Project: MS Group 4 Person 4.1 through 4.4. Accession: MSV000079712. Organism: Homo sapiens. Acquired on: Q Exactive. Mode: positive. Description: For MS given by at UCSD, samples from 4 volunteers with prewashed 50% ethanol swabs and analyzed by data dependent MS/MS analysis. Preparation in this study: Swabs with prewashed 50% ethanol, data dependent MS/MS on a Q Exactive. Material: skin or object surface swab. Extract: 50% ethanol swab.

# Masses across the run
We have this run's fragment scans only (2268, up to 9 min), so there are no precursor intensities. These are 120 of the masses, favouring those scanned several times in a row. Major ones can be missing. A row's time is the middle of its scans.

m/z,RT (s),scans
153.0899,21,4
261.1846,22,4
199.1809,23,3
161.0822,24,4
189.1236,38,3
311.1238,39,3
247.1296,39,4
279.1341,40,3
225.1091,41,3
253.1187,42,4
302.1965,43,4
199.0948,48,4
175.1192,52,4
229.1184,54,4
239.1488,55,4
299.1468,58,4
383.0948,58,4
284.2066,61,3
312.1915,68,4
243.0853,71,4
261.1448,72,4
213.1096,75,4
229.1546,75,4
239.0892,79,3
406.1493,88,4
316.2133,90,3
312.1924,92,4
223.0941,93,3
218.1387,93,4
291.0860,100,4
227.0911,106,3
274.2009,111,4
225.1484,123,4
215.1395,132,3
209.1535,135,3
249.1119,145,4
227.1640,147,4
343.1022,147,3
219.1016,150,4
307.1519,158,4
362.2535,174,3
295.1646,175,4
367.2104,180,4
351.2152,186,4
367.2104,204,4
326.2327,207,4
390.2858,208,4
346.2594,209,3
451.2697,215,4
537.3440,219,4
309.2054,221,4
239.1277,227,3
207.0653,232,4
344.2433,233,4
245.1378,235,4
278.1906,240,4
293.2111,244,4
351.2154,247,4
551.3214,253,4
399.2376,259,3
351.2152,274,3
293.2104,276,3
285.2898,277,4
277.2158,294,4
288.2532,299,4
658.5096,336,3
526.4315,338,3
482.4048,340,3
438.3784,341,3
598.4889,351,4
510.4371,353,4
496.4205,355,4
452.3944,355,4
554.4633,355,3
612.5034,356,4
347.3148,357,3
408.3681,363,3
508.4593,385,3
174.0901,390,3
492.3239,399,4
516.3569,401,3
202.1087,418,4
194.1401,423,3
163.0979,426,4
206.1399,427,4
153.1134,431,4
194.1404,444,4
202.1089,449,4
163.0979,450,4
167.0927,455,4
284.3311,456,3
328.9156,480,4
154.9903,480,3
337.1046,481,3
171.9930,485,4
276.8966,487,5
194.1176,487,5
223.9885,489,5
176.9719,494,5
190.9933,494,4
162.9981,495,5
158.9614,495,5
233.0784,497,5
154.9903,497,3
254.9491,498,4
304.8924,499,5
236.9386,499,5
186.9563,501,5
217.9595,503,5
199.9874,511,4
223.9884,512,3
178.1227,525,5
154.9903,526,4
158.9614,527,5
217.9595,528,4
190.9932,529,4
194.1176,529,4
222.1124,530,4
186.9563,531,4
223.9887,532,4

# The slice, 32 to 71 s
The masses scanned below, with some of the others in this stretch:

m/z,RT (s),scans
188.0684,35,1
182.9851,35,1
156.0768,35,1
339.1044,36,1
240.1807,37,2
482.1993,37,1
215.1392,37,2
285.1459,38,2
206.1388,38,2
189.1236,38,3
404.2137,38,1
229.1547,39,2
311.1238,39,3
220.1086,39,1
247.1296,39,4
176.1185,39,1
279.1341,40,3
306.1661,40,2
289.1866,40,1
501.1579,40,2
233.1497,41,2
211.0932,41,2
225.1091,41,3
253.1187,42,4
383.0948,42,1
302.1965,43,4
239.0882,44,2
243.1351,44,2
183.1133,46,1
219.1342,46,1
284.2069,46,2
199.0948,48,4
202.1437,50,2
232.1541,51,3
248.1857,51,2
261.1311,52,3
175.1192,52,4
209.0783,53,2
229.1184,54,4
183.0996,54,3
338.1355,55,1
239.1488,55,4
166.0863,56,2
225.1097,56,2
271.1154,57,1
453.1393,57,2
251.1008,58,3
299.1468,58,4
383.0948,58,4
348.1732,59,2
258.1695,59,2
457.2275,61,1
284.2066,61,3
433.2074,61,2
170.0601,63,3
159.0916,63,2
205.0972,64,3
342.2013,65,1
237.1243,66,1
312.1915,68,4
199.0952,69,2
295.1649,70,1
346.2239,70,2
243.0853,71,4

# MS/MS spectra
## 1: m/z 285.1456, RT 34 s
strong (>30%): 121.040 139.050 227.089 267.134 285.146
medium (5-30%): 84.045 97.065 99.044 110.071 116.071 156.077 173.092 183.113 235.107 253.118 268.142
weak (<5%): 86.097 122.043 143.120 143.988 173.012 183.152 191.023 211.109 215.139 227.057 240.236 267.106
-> Small ions: 173.092 C7H13N2O3+, 139.050 C6H7N2O2+, 116.071 C5H10NO2+, 110.071 C5H8N3+, 99.044 C5H7O2+, 97.065 C6H9O+, 84.045 C4H6NO+. Formula: undetermined. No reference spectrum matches.

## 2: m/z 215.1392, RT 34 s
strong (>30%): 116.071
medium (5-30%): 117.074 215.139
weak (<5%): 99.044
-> Ion formula probably C10H19N2O3+. Confidence 0.65.
Annotated peaks: 215.139 = C10H19N2O3+ precursor | 116.071 = C5H10NO2+ (loss of C5H9NO) | 99.044 = C5H7O2+ (loss of C5H12N2O)

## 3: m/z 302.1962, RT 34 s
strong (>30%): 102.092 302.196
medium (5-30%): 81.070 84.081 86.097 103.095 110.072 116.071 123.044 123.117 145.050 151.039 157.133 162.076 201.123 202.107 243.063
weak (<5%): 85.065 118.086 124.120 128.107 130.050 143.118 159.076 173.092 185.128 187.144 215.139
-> Ion formula probably C15H28NO5+. Confidence 0.66.
Ranked candidates for C15H27NO5 [M+H]+: CC1(C)CC(O)CC(C)(C)N1CCOC(=O)CCC(=O)O 41% | CC1(C)CC(OC(=O)CCC(=O)O)CC(C)(C)N1CCO 8% | something else 51%
Annotated peaks: 302.196 = C15H28NO5+ precursor | 202.107 = C9H16NO4+ (loss of C6H12O) | 162.076 = C6H12NO4+ (loss of C9H16O) | 151.039 = C8H7O3+ | 145.050 = C6H9O4+ (loss of C9H19NO) | 128.107 = C7H14NO+ (loss of C8H14O4) | 123.117 = C9H15+ (loss of C6H13NO5) | 123.044 = C7H7O2+ | 116.071 = C5H10NO2+ (loss of C10H18O3) | 102.092 = C5H12NO+ | 86.097 = C5H12N+ | 84.081 = C5H10N+ | 81.070 = C6H9+

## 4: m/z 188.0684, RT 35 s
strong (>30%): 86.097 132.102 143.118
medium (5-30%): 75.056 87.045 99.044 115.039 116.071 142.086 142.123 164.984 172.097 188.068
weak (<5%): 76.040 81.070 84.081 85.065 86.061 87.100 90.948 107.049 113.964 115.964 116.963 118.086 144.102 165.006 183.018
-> Composition C9H11NNaO2+; not identified further. Another ion of the same compound would help confirm this. Much of the strong signal is not assigned to this ion.

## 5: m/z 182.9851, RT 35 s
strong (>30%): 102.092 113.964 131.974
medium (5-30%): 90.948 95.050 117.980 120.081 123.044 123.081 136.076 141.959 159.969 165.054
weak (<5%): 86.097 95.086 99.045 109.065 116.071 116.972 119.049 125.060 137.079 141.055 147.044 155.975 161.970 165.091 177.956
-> Probably not a sample metabolite as such: iron adduct ion, FeC5H7N2O2+. Confidence 0.70.

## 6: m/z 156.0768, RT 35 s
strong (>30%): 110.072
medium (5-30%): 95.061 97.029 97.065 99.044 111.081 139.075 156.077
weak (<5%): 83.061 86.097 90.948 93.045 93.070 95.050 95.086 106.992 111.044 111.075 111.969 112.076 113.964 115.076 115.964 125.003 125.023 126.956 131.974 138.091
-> Likely histidine, NC(Cc1c[nH]cn1)C(=O)O (C6H9N3O2, [M+H]+). Confidence 0.77.
Ranked candidates for C6H9N3O2 [M+H]+: histidine, NC(Cc1c[nH]cn1)C(=O)O 77% | 2-(2-amino-1H-imidazol-5-yl)propanoic acid, CC(C(=O)O)c1cnc(N)[nH]1 4% | something else 19%
Annotated peaks: 156.077 = C6H10N3O2+ precursor | 110.072 = C5H8N3+ histidine immonium | 99.044 = C5H7O2+ (loss of CH3N3) | 97.029 = C5H5O2+ (loss of CH5N3) | 95.061 = C5H7N2+ (loss of CH3NO2)

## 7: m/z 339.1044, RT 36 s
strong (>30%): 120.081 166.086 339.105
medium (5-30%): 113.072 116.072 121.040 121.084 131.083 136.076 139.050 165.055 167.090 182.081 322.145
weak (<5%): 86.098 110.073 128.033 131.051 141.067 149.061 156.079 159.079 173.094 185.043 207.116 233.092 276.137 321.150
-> Small ions: 139.050 C6H7N2O2+, 136.076 C8H10NO+, 120.081 C8H10N+. Possible markers: 136.076 (tyrosine immonium), 120.081 (phenylalanine immonium). Formula: undetermined. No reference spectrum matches.

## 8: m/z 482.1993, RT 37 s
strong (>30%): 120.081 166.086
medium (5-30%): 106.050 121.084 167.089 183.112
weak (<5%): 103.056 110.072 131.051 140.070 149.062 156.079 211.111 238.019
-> Small ions: 120.081 C8H10N+, 106.050 C3H8NO3+. Possible markers: 120.081 (phenylalanine immonium). Formula: undetermined. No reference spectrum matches.

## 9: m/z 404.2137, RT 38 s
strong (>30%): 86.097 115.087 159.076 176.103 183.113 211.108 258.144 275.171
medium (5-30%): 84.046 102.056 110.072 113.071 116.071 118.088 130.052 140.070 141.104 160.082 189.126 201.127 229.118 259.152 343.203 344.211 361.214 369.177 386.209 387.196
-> Tentatively CC(C)C(NC(=O)C(N)CCC(=O)O)C(=O)NC(CCCNC(N)=O)C(=O)O or a related isomer (C16H29N5O7, [M+H]+). Confidence 0.64.
Annotated peaks: 369.177 = C16H25N4O6+ (loss of H2O + NH3) | 275.171 = C11H23N4O4+ (loss of C5H7NO3) | 258.144 = C11H20N3O4+ (loss of C5H10N2O3) | 229.118 = C10H17N2O4+ (loss of C6H13N3O3) | 211.108 = C10H15N2O3+ (loss of C6H15N3O4) | 189.126 = C11H15N3+• | 183.113 = C9H15N2O2+ | 176.103 = C6H14N3O3+ | 159.076 = C6H11N2O3+ | 140.070 = C7H10NO2+ | 116.071 = C5H10NO2+ | 115.087 = C5H11N2O+ | 113.071 = C5H9N2O+ | 110.072 = C5H8N3+ | 86.097 = C5H12N+

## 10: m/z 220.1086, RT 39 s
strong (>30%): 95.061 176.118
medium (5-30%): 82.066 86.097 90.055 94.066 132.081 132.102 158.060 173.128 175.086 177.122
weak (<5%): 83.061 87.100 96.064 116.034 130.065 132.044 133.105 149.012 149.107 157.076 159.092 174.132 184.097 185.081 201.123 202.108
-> Likely formula C11H13N3O2 ([M+H]+, ion C11H14N3O2+). Confidence 0.78.
Annotated peaks: 176.118 = C10H14N3+ (loss of CO2) | 175.086 = C10H11N2O+ (loss of CH3NO) | 158.060 = C10H8NO+ (loss of CH6N2O) | 132.081 = C9H10N+ (loss of C2H4N2O2) | 95.061 = C5H7N2+ (loss of C6H7NO2) | 94.066 = C6H8N+ (loss of C5H6N2O2) | 90.055 = C3H8NO2+ (loss of C8H6N2) | 82.066 = C5H8N+ (loss of C6H6N2O2)

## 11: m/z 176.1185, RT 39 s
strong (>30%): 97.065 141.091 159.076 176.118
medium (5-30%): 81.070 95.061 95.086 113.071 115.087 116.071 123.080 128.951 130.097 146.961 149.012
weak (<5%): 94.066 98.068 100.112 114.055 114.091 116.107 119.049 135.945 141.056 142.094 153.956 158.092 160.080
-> Ion formula probably C10H14N3+. May be an in-source fragment. Much of the strong signal is not assigned to this ion.

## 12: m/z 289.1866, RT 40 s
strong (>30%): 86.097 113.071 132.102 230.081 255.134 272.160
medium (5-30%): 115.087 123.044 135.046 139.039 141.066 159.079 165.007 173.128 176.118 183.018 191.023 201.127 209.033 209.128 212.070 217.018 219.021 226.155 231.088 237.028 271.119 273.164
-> Ion formula probably C12H25N4O4+. Confidence 0.51.
Annotated peaks: 272.160 = C12H22N3O4+ (loss of NH3) | 226.155 = C11H20N3O2+ (loss of CH5NO2) | 209.128 = C11H17N2O2+ | 176.118 = C10H14N3+ | 173.128 = C8H17N2O2+ (loss of C4H8N2O2) | 141.066 = C6H9N2O2+ (loss of C6H16N2O2) | 139.039 = C7H7O3+ | 132.102 = C6H14NO2+ (loss of C6H11N3O2) | 123.044 = C7H7O2+ | 115.087 = C5H11N2O+ (loss of C7H14N2O3) | 113.071 = C5H9N2O+ (loss of C7H16N2O3) | 86.097 = C5H12N+

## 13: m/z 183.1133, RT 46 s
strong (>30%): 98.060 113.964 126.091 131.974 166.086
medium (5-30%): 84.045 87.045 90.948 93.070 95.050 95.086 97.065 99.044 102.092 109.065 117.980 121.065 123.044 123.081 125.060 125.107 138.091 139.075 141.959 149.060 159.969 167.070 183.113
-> Losses from the precursor: NH3 to 166.086, CH3NO to 138.091. Small ions: 138.091 C8H12NO+, 126.091 C7H12NO+, 125.107 C7H13N2+, 125.060 C7H9O2+, 123.081 C8H11O+, 123.044 C7H7O2+, 121.065 C8H9O+, 109.065 C7H9O+, 102.092 C5H12NO+, 99.044 C5H7O2+, 98.060 C5H8NO+, 97.065 C6H9O+, 95.086 C7H11+, 95.050 C6H7O+, 93.070 C7H9+, 87.045 C4H7O2+, 84.045 C4H6NO+. Possible markers: 84.045 (glutamate or glutamine fragment). Formula: undetermined. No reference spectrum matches.

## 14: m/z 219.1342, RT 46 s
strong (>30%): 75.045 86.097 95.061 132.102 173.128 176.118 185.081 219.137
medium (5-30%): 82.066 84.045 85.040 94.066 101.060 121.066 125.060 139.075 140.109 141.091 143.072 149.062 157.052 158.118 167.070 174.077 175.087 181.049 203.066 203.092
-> Losses from the precursor: C2H7N to 174.077, CH2O2 to 173.128. Small ions: 158.118 C8H16NO2+, 141.091 C8H13O2+, 132.102 C6H14NO2+, 125.060 C7H9O2+, 101.060 C5H9O2+, 86.097 C5H12N+, 85.040 C3H5N2O+, 84.045 C4H6NO+, 82.066 C5H8N+, 75.045 C3H7O2+. Possible markers: 86.097 (leucine or isoleucine immonium). Formula: undetermined. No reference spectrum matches.

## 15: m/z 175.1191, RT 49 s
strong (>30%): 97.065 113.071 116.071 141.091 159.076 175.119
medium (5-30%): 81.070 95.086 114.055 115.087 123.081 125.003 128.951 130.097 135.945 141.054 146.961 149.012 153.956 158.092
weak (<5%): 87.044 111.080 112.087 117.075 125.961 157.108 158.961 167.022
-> Likely formula C6H14N4O2 ([M+H]+, ion C6H15N4O2+).

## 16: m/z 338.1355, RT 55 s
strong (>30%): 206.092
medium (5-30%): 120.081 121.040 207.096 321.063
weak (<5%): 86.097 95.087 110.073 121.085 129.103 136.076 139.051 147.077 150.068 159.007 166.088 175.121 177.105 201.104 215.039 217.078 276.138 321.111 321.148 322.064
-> Losses from the precursor: C5H8O4 to 206.092. Small ions: 120.081 C8H10N+. Formula: undetermined. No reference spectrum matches.

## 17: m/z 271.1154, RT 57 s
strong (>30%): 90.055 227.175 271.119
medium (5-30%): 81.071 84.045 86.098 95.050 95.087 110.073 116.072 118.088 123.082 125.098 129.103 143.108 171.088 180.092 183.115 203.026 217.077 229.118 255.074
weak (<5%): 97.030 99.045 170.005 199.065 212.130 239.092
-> Small ions: 171.088 C6H11N4O2+, 95.050 C6H7O+, 90.055 C3H8NO2+, 84.045 C4H6NO+. Possible markers: 84.045 (glutamate or glutamine fragment). Formula: undetermined. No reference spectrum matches.

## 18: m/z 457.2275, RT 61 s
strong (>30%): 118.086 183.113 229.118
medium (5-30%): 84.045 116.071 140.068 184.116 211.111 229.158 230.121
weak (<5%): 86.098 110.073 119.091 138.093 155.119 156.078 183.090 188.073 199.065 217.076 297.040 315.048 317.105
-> Ion formula probably C20H33N4O8+. Confidence 0.79. Likely class: Carboxylic acids and derivatives.
Annotated peaks: 229.158 = C16H21O+ | 229.118 = C10H17N2O4+ | 183.113 = C9H15N2O2+ | 118.086 = C5H12NO2+ | 116.071 = C5H10NO2+ | 84.045 = C4H6NO+

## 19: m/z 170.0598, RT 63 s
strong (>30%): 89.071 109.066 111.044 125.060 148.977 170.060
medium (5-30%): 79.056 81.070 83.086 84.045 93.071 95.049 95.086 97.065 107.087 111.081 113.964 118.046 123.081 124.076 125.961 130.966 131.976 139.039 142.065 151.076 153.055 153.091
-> Composition C11H8NO+; not identified further. Another ion of the same compound would help confirm this. Much of the strong signal is not assigned to this ion.

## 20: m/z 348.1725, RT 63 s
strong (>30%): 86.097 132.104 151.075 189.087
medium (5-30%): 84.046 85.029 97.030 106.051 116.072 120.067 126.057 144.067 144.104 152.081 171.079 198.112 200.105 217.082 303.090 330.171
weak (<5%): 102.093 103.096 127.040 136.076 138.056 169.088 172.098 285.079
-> Small ions: 86.097 C5H12N+, 85.029 C4H5O2+. Possible markers: 86.097 (leucine or isoleucine immonium). Formula: undetermined. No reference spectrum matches.

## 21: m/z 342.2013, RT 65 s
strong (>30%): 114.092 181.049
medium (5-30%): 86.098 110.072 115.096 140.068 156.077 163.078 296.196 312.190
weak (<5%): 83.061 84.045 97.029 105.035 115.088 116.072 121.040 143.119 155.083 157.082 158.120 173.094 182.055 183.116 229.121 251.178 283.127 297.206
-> Losses from the precursor: CH2O2 to 296.196. Small ions: 156.077 C6H10N3O2+, 114.092 C6H12NO+. Formula: undetermined. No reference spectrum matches.

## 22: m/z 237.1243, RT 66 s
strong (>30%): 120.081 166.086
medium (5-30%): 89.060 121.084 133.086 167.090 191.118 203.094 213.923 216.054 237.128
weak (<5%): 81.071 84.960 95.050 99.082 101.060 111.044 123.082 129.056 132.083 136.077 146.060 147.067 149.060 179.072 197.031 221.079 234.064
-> Likely formula C12H16N2O3 ([M+H]+, ion C12H17N2O3+). This scan alone may not settle the call. Confidence 0.88.
Ranked candidates for C12H16N2O3 [M+H]+: 2-[[2-(methylamino)acetyl]amino]-3-phenylpropanoic acid, CNCC(=O)NC(Cc1ccccc1)C(=O)O (in silico) 16% | beta-Ala-Phe, NCCC(=O)NC(Cc1ccccc1)C(=O)O 3% | something else 81%
Annotated peaks: 191.118 = C11H15N2O+ (loss of CH2O2) | 166.086 = C9H12NO2+ (loss of C3H5NO) | 146.060 = C9H8NO+ (loss of C3H9NO2) | 120.081 = C8H10N+ (loss of C4H7NO3) | 111.044 = C6H7O2+ (loss of C6H10N2O)

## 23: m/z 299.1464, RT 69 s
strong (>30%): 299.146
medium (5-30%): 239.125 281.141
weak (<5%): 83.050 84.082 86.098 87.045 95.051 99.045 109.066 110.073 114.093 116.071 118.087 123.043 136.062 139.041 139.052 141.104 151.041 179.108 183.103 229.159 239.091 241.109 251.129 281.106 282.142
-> Losses from the precursor: C2H4O2 to 239.125. Small ions: 136.062 C5H6N5+, 116.071 C5H10NO2+. Possible markers: 136.062 (protonated adenine). Formula: undetermined. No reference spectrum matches.

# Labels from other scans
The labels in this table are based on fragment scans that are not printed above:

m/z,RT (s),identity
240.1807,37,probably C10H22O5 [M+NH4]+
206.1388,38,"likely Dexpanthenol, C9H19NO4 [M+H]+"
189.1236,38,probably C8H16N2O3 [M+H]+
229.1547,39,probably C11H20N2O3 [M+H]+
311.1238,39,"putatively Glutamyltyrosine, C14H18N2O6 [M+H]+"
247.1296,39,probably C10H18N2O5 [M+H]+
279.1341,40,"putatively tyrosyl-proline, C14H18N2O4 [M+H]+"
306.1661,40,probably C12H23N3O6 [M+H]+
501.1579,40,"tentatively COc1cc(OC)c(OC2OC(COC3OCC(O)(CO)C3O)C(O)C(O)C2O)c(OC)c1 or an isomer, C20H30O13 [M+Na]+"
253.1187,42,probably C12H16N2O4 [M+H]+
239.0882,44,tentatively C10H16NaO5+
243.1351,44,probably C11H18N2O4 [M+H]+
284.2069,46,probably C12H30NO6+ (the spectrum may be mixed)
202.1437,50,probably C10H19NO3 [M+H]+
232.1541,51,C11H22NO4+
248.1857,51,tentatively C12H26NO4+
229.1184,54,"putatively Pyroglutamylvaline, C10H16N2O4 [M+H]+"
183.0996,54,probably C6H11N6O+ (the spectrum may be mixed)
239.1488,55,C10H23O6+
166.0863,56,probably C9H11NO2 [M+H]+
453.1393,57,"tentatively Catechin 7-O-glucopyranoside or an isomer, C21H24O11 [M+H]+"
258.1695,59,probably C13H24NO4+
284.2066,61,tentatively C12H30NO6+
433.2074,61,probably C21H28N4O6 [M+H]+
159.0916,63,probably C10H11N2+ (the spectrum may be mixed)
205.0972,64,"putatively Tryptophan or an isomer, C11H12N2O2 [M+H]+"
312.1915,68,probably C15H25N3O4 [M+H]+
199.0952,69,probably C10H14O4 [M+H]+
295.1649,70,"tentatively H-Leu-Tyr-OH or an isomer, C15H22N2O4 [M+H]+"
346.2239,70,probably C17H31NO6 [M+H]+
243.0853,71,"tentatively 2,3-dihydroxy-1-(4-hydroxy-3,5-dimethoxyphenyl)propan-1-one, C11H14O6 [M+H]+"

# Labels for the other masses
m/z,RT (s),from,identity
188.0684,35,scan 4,probably C9H11NNaO2+ (the spectrum may be mixed)
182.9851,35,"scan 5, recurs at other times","probably an iron adduct ion (perhaps background, or a peak's tail)"
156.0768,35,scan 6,"likely histidine, C6H9N3O2 [M+H]+"
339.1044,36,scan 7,unassigned
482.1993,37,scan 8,unassigned
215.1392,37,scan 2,tentatively C10H19N2O3+
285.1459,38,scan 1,unassigned
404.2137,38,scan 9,"tentatively CC(C)C(NC(=O)C(N)CCC(=O)O)C(=O)NC(CCCNC(N)=O)C(=O)O or an isomer, C16H29N5O7 [M+H]+"
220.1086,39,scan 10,probably C11H13N3O2 [M+H]+
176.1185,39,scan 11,tentatively C10H14N3+ (the spectrum may be mixed)
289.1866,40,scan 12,tentatively C12H25N4O4+
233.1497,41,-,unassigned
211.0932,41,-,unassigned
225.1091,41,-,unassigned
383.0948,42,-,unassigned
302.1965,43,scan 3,tentatively C15H28NO5+
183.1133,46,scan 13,unassigned
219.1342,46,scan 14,unassigned
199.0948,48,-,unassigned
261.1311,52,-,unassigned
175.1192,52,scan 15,probably C6H14N4O2 [M+H]+
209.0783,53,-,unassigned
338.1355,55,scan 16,unassigned
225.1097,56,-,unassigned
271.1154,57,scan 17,unassigned
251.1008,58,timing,probably [M+Na]+ of the molecule that gives 229.1184 (putatively Pyroglutamylvaline)
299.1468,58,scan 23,unassigned
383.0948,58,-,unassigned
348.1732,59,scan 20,unassigned
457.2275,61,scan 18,tentatively C20H33N4O8+
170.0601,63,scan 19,probably C11H8NO+ (the spectrum may be mixed)
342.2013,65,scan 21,unassigned
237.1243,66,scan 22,probably C12H16N2O3 [M+H]+

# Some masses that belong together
- At 54 s, 2 masses probably come from one molecule, putatively Pyroglutamylvaline (C10H16N2O4): 229.1184 [M+H]+ and 251.1008 [M+Na]+.